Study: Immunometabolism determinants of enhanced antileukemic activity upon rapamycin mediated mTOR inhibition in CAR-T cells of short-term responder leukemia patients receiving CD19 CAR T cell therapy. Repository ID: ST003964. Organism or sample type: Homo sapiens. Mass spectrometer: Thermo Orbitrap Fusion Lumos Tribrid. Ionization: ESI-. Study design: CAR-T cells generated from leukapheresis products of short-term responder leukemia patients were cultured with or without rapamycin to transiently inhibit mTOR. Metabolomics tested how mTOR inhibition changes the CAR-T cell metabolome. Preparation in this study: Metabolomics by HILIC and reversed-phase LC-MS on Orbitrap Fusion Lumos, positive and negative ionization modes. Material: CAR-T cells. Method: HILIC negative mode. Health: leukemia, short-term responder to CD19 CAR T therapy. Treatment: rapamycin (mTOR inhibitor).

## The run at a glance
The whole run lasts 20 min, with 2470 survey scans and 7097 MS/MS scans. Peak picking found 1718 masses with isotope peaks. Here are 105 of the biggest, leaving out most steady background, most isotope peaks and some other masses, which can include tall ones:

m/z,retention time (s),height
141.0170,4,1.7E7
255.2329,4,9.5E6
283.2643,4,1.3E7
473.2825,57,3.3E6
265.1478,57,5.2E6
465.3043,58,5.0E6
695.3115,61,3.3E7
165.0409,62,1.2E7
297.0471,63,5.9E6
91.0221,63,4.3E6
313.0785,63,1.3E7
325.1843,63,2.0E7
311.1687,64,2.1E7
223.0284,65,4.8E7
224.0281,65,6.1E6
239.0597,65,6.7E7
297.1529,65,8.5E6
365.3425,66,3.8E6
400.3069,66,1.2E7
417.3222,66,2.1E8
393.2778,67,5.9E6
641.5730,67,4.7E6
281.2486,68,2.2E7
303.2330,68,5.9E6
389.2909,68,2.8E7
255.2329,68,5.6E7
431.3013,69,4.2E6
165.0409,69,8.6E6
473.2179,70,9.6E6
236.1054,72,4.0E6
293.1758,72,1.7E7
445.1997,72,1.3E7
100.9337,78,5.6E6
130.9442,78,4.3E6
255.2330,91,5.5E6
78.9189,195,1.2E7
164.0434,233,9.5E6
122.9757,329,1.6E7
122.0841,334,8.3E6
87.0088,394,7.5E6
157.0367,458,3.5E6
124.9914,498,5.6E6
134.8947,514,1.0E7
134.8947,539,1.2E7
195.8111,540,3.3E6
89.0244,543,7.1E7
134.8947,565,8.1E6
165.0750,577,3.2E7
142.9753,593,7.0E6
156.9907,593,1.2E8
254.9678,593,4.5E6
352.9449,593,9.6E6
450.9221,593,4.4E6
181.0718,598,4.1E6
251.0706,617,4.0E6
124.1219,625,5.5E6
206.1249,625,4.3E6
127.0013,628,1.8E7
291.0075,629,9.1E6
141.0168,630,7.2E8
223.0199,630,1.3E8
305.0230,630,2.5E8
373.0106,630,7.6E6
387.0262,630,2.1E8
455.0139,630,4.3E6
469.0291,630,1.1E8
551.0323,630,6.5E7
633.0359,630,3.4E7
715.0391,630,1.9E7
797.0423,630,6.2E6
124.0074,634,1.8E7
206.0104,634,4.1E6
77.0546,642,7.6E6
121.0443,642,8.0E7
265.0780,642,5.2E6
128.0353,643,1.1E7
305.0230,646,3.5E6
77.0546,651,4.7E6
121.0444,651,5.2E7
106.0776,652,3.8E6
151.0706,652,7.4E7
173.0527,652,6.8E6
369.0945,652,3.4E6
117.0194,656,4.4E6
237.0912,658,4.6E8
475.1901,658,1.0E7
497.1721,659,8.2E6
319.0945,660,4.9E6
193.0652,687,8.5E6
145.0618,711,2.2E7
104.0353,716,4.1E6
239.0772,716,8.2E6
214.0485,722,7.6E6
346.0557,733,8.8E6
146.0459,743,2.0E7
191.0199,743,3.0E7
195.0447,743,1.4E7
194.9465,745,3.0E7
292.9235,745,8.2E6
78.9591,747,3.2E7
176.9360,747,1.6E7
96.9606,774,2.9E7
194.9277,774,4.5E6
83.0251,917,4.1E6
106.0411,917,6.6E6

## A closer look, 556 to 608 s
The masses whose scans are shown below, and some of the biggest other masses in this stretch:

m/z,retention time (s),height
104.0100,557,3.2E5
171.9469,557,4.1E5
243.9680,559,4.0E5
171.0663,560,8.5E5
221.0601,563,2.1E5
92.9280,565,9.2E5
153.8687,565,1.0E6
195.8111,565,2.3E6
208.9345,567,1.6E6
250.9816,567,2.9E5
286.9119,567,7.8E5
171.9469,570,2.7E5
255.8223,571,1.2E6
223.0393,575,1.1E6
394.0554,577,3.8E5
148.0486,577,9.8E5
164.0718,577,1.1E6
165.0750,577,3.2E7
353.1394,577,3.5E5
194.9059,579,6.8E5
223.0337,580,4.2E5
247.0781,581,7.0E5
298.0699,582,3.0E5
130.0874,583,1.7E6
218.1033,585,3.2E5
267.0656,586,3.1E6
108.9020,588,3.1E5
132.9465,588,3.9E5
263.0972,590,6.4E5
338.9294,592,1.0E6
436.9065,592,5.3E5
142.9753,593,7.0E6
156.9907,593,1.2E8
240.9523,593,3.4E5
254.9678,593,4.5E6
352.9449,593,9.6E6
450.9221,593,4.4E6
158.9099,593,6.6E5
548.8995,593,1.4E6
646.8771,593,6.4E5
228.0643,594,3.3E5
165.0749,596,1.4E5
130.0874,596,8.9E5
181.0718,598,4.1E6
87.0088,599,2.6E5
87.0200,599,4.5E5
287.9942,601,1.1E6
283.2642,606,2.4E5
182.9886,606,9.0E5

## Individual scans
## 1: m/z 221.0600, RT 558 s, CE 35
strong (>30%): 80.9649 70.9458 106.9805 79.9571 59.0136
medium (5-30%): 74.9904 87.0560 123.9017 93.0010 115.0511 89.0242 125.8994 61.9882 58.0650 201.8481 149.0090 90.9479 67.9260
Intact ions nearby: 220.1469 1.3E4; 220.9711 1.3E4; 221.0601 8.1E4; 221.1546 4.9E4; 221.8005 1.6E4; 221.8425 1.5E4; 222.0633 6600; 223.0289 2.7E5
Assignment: Low-mass fragments fit 115.0511 C4H7N2O2-, 89.0242 C3H5O3-, 87.0560 C3H7N2O-, 59.0136 C2H3O2-. The spectrum may be mixed.

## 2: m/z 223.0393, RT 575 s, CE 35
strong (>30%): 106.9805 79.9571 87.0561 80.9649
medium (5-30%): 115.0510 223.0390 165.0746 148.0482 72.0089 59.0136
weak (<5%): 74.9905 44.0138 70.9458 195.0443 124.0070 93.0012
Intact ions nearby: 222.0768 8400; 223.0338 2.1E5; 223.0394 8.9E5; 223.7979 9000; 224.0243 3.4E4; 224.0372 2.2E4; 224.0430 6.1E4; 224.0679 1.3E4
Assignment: C6H11N2O5S-; most likely C6H12N2O5S as [M-H]-. No structure assigned. Confidence 0.99.
Structure candidates for C6H12N2O5S [M-H]-, most likely first:
CC(NC=O)C(=O)NCCS(=O)(=O)O (in silico), p=13%
something else, p=87%
Peaks:
59.0136: C2H3O2-
72.0089: C2H2NO2-
74.9905: C2H3OS-
80.9649: HO3S-
87.0561: C3H7N2O-
106.9805: C2H3O3S-
115.0510: C4H7N2O2-
223.0390: C6H11N2O5S- precursor

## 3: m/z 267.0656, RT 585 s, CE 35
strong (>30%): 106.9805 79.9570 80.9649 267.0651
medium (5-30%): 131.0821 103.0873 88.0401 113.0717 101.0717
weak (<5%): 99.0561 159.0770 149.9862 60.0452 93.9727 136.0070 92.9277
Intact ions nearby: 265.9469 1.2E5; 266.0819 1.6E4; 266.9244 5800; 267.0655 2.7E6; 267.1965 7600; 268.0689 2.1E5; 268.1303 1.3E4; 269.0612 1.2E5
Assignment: C8H15N2O6S-; most likely C8H16N2O6S as [M-H]-. No structure assigned. Confidence 0.98.
Structure candidates for C8H16N2O6S [M-H]-, most likely first:
O=CN(CCO)CCN(C=O)CCS(=O)(=O)O, p=48%
something else, p=52%
Peaks:
80.9649: HO3S-
88.0401: C3H6NO2-
99.0561: C4H7N2O-
101.0717: C4H9N2O-
103.0873: C4H11N2O-
106.9805: C2H3O3S-
113.0717: C5H9N2O-
131.0821: C5H11N2O2-
267.0651: C8H15N2O6S- precursor

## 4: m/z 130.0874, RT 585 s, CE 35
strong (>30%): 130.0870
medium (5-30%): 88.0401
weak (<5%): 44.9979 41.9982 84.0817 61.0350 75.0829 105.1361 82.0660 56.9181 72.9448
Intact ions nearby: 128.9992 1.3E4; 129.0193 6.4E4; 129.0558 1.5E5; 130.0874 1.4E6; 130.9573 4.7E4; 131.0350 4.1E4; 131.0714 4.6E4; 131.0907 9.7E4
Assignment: The ion is C6H12NO2-. Confidence 1.00. Class: Carboxylic acids and derivatives.
Peaks:
41.9982: CNO- loss of C5H12O
44.9979: CHO2- loss of C5H11N
82.0660: C5H8N- loss of CH4O2
84.0817: C5H10N- loss of CH2O2
88.0401: C3H6NO2- loss of C3H6
130.0870: C6H12NO2- precursor

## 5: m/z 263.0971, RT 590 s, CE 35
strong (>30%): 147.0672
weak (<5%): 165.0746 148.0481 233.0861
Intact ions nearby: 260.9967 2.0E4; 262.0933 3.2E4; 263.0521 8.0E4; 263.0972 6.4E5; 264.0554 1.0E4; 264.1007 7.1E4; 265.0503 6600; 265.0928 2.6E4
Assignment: Level 4: C12H16N4OS | [M-H]-.
Peaks:
147.0672: C7H7N4-
165.0746: C10H13S- loss of C2H2N4O

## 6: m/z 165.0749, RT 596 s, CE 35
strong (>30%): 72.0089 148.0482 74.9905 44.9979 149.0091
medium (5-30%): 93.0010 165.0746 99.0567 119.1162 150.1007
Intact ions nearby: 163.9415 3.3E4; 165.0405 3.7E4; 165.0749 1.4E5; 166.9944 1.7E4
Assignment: Mass differences fit NH3 to 148.0482.

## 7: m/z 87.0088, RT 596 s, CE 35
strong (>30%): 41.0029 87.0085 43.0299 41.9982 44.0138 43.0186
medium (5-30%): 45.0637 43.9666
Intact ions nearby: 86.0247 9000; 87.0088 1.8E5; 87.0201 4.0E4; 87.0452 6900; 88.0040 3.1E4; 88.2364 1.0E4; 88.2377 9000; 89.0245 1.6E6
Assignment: The ion is C3H3O3-.

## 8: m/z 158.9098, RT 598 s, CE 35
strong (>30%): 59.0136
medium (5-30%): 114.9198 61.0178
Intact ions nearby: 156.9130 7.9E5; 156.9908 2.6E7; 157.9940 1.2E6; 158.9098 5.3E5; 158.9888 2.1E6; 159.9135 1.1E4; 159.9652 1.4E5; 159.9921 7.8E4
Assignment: Reads as inorganic or metal-containing ion. A better scan would help confirm this. Confidence 0.76. The spectrum may be mixed.

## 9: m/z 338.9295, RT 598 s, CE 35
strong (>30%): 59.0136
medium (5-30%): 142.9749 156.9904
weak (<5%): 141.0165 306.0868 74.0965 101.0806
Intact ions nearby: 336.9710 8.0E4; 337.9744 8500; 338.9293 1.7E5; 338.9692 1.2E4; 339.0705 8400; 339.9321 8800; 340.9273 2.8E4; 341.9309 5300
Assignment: Likely salt cluster ion: C5H10O10PK2-. Confidence 0.94.

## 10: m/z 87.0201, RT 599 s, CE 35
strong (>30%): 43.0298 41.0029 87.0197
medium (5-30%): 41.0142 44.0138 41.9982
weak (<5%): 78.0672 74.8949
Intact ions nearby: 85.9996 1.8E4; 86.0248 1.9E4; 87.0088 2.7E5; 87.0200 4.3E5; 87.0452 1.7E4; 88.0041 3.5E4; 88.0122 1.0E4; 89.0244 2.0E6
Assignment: The ion is C2H3N2O2-. Confidence 0.99.
Peaks:
41.9982: CNO- loss of CH3NO
44.0138: CH2NO- loss of HNCO
87.0197: C2H3N2O2- precursor

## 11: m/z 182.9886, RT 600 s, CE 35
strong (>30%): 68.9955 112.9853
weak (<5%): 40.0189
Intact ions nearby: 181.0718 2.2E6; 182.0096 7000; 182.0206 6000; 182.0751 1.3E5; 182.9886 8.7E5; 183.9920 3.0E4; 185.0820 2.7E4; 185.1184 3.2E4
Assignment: The ion is C3HF6O2-. A better scan would help confirm this. Confidence 0.93.
Peaks:
68.9955: CF3-
112.9853: C2F3O2- loss of CHF3

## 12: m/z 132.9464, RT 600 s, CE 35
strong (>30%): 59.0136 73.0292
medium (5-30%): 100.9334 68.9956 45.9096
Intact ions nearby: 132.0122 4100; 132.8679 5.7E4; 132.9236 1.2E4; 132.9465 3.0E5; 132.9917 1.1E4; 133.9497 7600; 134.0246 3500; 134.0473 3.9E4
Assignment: Not annotated.

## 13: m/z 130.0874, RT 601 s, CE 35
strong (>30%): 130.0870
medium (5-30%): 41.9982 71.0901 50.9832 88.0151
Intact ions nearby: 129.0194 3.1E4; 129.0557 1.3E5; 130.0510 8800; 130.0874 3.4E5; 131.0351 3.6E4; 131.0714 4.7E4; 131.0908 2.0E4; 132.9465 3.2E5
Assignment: The ion is C6H12NO2-.

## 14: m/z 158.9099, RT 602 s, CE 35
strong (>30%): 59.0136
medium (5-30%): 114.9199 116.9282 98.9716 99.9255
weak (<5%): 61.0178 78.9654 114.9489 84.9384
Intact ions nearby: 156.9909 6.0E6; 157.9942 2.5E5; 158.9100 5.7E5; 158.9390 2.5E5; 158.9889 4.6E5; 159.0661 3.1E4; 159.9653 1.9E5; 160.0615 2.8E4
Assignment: Reads as inorganic or metal-containing ion. Confidence 0.80. The spectrum may be mixed.

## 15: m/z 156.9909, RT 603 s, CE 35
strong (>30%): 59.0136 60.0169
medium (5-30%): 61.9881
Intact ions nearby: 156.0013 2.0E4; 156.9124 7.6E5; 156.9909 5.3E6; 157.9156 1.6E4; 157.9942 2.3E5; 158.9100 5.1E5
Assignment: Mass differences fit H3PO4 to 59.0136. Low-mass fragments fit 59.0136 C2H3O2-.

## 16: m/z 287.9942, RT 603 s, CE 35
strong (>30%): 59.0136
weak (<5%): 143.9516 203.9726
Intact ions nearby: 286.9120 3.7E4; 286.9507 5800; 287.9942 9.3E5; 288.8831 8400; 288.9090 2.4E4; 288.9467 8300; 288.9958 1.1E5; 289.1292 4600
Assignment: Low-mass fragments fit 59.0136 C2H3O2-. Formula candidates: C8H8N3O5P2-, score 0.30.

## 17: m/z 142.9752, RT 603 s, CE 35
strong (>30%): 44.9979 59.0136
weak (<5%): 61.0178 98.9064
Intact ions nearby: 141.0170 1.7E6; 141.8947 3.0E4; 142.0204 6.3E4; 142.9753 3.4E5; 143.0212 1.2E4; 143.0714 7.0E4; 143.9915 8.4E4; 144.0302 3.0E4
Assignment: Likely salt cluster ion: C3H4O4K-. Confidence 0.97.

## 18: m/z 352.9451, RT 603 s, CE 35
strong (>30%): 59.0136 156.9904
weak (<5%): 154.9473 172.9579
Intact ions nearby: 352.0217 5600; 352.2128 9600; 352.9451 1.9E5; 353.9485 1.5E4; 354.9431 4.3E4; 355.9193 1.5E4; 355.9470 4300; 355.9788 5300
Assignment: Likely salt cluster ion: C6H12O10PK2-. Confidence 0.93.

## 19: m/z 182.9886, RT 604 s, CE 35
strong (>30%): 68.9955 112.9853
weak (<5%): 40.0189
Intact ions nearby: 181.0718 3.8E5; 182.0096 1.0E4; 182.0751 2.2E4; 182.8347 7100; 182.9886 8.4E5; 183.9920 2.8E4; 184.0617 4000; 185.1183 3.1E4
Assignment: The ion is C3HF6O2-. Confidence 0.94. Class: Organooxygen compounds. A better scan would help confirm this.
Peaks:
68.9955: CF3-
112.9853: C2F3O2- loss of CHF3

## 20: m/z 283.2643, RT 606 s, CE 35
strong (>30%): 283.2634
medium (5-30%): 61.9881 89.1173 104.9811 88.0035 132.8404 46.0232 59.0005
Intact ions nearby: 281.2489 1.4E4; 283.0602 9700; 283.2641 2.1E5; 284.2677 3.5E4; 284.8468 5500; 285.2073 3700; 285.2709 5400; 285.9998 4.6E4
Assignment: Tentative composition C18H35O2-.

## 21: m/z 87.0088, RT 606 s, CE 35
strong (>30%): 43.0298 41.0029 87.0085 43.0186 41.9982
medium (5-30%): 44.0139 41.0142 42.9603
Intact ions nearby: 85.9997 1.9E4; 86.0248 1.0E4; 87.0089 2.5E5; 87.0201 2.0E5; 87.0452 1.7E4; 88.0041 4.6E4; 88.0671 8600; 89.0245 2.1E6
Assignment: The ion is C3H3O3-.

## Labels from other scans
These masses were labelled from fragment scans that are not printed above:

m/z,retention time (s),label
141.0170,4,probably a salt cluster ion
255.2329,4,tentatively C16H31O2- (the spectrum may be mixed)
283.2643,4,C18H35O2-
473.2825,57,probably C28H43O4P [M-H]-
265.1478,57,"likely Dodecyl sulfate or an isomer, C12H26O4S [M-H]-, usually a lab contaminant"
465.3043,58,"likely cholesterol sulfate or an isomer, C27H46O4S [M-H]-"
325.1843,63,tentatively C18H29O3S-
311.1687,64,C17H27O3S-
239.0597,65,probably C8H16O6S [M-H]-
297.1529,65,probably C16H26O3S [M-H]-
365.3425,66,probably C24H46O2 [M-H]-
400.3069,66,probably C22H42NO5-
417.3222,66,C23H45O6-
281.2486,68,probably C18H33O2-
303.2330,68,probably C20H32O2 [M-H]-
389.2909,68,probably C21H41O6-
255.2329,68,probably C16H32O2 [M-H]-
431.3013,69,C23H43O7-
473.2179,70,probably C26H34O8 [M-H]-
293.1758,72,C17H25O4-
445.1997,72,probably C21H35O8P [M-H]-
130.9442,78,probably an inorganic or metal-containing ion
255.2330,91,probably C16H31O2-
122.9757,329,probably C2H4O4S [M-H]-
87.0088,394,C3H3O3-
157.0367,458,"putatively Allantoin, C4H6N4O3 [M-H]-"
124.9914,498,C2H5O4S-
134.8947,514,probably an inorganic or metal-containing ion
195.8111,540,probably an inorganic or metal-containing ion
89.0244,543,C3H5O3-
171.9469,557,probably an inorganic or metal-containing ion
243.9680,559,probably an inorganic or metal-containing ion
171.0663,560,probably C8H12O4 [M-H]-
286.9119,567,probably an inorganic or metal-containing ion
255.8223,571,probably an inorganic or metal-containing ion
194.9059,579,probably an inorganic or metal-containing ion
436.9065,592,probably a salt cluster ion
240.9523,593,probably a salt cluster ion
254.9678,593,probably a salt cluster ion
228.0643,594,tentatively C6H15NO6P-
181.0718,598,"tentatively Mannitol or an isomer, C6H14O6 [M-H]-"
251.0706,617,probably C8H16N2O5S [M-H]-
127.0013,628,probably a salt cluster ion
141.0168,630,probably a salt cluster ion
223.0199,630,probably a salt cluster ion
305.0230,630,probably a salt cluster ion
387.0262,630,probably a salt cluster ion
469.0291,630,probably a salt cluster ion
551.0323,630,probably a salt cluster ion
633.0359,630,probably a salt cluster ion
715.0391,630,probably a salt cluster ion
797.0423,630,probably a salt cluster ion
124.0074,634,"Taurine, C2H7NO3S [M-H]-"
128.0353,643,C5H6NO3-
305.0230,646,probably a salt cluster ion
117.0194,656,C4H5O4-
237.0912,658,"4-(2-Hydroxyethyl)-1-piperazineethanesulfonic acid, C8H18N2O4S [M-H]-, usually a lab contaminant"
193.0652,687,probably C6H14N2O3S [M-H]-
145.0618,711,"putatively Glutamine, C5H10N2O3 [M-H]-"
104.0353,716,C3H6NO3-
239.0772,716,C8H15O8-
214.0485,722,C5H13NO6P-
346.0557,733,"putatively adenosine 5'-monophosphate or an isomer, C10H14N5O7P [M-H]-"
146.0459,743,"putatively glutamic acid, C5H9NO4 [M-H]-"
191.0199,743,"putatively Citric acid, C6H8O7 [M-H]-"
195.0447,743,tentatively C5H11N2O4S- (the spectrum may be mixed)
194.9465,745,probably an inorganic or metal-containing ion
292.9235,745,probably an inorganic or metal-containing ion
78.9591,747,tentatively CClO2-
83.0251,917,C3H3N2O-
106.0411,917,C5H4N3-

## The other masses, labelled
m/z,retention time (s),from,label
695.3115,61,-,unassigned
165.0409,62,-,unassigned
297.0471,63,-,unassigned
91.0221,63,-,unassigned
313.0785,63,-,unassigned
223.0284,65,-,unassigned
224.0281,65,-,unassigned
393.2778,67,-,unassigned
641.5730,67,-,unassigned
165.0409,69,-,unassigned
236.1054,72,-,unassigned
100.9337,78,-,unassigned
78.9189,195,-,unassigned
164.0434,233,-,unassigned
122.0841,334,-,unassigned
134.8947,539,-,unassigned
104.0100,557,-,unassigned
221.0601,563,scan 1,unassigned
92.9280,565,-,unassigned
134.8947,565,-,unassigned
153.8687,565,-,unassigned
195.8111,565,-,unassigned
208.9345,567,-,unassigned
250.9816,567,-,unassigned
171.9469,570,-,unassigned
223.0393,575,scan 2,probably C6H12N2O5S [M-H]-
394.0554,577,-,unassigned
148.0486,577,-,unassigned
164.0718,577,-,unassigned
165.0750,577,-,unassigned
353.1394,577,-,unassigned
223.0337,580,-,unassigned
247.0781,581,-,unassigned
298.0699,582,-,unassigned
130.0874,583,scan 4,C6H12NO2-
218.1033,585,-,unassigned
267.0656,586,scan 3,probably C8H16N2O6S [M-H]-
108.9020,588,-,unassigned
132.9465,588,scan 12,unassigned
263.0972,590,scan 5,probably C12H16N4OS [M-H]-
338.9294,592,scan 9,probably a salt cluster ion
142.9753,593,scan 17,probably a salt cluster ion
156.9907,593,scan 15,unassigned
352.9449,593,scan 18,probably a salt cluster ion
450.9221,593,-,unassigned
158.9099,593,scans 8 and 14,probably an inorganic or metal-containing ion
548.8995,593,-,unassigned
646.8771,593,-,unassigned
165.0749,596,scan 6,unassigned
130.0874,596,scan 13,probably C6H12NO2-
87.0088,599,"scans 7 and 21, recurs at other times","probably C3H3O3- (perhaps background, or a peak's tail)"
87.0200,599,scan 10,C2H3N2O2-
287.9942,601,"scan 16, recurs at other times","unassigned (perhaps background, or a peak's tail)"
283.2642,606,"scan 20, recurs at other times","tentatively C18H35O2- (perhaps background, or a peak's tail)"
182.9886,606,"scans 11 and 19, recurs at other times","probably C3HF6O2- (perhaps background, or a peak's tail)"
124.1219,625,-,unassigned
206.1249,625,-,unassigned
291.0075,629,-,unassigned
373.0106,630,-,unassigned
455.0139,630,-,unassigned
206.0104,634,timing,probably [M-H+CH3COONa]- of the molecule that gives 124.0074 (Taurine)
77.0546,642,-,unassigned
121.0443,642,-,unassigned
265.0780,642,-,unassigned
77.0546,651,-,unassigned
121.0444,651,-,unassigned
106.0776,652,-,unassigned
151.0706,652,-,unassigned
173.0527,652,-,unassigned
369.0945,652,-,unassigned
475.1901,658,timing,"probably [2M-H]- of the molecule that gives 237.0912 (C8H18N2O4S), usually a lab contaminant"
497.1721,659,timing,"probably [2M+Na-2H]- of the molecule that gives 237.0912 (C8H18N2O4S), usually a lab contaminant"
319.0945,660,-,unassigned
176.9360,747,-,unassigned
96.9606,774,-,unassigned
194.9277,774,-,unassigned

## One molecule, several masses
- At 634 s, 2 masses probably come from one molecule, Taurine (C2H7NO3S): 124.0074 [M-H]- and 206.0104 [M-H+CH3COONa]-.
- At 658 s, 3 masses probably come from one molecule, 4-(2-Hydroxyethyl)-1-piperazineethanesulfonic acid (C8H18N2O4S), usually a lab contaminant: 237.0912 [M-H]-, 475.1901 [2M-H]- and 497.1721 [2M+Na-2H]-.